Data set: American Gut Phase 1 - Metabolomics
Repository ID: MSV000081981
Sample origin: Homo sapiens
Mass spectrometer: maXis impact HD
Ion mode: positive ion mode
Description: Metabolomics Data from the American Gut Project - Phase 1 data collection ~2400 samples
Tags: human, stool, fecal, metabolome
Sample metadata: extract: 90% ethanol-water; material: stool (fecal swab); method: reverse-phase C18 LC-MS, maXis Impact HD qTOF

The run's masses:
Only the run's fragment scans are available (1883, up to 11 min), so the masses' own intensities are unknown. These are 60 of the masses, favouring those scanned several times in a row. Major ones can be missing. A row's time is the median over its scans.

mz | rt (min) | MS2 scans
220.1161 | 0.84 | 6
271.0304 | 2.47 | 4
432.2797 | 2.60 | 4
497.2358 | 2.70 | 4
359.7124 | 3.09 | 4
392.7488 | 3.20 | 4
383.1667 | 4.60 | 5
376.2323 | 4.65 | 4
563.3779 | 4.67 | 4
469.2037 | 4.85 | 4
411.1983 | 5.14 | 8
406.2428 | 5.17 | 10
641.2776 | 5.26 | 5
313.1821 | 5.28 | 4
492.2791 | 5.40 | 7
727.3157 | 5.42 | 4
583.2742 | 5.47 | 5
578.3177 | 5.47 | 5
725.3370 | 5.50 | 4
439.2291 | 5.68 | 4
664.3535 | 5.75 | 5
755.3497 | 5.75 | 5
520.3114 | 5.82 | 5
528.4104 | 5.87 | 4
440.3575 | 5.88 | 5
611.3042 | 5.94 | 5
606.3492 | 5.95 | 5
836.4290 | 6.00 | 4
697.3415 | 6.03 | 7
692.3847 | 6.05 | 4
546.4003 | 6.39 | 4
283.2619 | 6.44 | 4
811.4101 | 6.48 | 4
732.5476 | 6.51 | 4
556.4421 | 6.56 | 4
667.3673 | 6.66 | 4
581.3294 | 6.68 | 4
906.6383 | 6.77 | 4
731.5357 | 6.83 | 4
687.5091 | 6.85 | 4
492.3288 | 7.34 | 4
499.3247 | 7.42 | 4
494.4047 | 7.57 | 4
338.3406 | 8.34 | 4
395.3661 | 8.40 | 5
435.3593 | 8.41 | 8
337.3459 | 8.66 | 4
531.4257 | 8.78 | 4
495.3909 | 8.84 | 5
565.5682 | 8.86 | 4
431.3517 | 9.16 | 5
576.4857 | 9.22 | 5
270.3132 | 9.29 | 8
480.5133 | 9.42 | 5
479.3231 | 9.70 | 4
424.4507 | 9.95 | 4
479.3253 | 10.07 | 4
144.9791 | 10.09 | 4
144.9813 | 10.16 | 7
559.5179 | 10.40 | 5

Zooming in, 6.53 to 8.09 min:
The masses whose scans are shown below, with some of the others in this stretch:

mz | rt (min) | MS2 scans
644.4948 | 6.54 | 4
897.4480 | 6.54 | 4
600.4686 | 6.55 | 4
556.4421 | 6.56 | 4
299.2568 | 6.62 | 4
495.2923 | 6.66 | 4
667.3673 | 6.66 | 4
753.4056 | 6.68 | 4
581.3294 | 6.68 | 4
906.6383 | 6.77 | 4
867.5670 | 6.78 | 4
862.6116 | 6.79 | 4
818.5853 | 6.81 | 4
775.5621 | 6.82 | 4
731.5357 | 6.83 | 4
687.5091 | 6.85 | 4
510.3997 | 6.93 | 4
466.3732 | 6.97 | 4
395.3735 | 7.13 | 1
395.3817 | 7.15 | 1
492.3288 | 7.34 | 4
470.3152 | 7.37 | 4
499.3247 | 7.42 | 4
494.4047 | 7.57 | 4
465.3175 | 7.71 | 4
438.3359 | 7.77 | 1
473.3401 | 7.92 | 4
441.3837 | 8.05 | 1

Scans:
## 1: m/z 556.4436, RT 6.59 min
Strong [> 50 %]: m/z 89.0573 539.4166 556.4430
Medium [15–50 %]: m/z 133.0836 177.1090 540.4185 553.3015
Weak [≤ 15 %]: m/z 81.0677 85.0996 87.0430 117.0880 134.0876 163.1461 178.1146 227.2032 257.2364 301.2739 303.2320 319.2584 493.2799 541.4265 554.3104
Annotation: Composition C28H62NO9+; not identified further. A better scan would help confirm this.

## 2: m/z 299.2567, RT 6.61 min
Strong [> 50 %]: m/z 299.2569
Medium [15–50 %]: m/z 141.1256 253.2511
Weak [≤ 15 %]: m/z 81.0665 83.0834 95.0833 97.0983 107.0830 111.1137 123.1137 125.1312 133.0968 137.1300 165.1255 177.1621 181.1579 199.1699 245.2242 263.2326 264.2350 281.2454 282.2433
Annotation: Composition C18H35O3+; not identified further. A better scan would help confirm this.

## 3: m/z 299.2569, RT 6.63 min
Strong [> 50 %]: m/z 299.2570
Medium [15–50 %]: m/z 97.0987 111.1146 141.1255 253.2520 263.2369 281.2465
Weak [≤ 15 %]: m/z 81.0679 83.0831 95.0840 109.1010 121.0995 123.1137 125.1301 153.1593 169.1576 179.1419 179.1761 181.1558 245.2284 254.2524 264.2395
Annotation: Composition C18H35O3+; not identified further. A better scan would help confirm this.

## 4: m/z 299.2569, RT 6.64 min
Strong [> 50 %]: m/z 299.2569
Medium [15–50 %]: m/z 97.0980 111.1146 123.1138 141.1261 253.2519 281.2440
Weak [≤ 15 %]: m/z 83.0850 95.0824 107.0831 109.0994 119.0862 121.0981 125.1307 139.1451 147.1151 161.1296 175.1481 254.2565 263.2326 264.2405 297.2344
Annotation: Composition C18H35O3+; not identified further. A better scan would help confirm this.

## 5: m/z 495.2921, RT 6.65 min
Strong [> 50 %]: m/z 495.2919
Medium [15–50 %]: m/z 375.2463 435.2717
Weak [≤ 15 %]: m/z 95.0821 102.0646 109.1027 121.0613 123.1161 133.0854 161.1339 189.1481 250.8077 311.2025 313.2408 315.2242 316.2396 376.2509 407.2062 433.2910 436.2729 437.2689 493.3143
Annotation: Best ion formula, uncertain: C25H44NaO8+. A better scan would help confirm this.

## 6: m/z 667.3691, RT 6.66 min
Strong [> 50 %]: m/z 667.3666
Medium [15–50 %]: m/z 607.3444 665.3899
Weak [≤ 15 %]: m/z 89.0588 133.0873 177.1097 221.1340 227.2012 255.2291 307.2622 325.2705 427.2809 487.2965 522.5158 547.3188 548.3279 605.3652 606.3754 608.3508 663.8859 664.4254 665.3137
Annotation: Losses from the precursor: C2H4O2 to 607.3444. By mass alone: 89.0588 C4H9O2+. No formula scored well. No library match.

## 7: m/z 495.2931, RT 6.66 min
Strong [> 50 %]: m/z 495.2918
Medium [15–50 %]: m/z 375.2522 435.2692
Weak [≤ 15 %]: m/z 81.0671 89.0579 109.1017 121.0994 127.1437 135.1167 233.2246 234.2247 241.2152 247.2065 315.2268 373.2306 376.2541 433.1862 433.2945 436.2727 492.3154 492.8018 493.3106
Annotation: Best ion formula, uncertain: C25H44NaO8+. (p = 0.79).
Annotated peaks:
- 109.1017 C8H13+
- 135.1167 C10H15+
- 241.2152 C15H29O2+
- 247.2065 C17H27O+
- 315.2268 C19H32NaO2+ (C6H12O6 lost)
- 375.2522 C23H35O4+
- 435.2692 C23H40NaO6+ (C2H4O2 lost)
- 495.2918 C25H44NaO8+ (precursor)

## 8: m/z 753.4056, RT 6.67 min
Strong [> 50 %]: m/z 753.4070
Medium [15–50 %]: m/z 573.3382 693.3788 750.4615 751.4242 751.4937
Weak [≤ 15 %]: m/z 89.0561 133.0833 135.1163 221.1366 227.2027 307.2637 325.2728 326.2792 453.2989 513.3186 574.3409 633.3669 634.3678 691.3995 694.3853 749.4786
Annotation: Losses from the precursor: C6H12O6 to 573.3382. By mass alone: 135.1163 C10H15+. No formula scored well. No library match.

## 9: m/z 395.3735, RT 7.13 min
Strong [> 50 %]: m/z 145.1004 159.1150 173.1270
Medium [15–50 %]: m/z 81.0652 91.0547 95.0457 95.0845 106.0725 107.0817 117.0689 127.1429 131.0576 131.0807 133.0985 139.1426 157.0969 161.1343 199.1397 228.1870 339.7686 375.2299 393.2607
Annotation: By mass alone: 145.1004 C11H13+, 131.0807 C5H11N2O2+, 117.0689 C9H9+, 95.0845 C7H11+, 91.0547 C7H7+. No formula scored well. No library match.

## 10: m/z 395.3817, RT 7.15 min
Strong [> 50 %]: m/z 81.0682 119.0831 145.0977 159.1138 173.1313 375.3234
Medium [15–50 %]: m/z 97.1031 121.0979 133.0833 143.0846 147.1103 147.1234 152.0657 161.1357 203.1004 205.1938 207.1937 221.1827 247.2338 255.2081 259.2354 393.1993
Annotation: By mass alone: 147.1234 C5H15N4O+, 143.0846 C11H11+. No formula scored well. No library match.

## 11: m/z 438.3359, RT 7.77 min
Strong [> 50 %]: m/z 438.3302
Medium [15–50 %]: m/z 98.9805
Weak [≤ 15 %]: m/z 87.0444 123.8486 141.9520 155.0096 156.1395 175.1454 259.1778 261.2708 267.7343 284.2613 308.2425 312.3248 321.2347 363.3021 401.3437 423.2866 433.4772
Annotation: Losses from the precursor: C2H5NO2 to 363.3021. By mass alone: 87.0444 C4H7O2+. No formula scored well. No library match.

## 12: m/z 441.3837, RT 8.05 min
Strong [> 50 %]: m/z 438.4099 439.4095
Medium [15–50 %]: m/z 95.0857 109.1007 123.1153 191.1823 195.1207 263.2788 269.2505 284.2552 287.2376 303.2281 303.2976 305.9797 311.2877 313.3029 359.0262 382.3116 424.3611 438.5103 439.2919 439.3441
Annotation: By mass alone: 109.1007 C8H13+, 95.0857 C7H11+. No formula scored well. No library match.

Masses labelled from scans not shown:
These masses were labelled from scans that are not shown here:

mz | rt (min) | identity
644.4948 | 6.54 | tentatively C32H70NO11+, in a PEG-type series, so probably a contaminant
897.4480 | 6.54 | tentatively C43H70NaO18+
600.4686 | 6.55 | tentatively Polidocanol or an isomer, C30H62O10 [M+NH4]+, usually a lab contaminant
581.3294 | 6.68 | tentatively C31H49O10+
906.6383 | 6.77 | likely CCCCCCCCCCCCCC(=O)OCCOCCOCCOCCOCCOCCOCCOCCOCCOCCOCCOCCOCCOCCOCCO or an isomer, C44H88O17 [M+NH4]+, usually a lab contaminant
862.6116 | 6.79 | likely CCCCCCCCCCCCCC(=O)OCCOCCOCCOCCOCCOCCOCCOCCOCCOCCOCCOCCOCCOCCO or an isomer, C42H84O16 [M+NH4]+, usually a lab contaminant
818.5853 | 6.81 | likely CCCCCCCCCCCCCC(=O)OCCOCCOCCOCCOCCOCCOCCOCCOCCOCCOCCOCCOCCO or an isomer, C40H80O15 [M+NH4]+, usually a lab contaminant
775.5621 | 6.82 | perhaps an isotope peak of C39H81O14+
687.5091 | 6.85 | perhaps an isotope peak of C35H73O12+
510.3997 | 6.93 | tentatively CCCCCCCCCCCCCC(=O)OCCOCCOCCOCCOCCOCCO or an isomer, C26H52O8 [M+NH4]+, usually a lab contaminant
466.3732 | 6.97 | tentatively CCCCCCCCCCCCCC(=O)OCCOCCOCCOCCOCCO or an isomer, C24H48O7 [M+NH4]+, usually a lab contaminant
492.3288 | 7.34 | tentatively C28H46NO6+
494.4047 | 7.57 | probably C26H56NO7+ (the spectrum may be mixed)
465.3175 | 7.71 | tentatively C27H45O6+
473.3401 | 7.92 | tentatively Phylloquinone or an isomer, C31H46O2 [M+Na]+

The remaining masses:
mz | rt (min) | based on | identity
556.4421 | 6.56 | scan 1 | probably C28H62NO9+, in a PEG-type series, so probably a contaminant
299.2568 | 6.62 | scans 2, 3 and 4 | probably C18H35O3+
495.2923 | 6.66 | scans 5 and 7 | tentatively C25H44NaO8+
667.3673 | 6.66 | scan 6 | unknown
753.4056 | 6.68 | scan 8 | unknown
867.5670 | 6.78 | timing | probably [M+Na]+ of the molecule that gives 862.6116 (C42H84O16), usually a lab contaminant
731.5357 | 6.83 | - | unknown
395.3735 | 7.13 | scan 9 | unknown
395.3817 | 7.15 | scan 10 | unknown
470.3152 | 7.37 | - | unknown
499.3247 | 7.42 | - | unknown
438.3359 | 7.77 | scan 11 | unknown
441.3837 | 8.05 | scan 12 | unknown

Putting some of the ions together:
- At 6.79 min, 2 masses probably come from one molecule, likely CCCCCCCCCCCCCC(=O)OCCOCCOCCOCCOCCOCCOCCOCCOCCOCCOCCOCCOCCOCCO or an isomer (C42H84O16), usually a lab contaminant: 862.6116 [M+NH4]+ and 867.5670 [M+Na]+.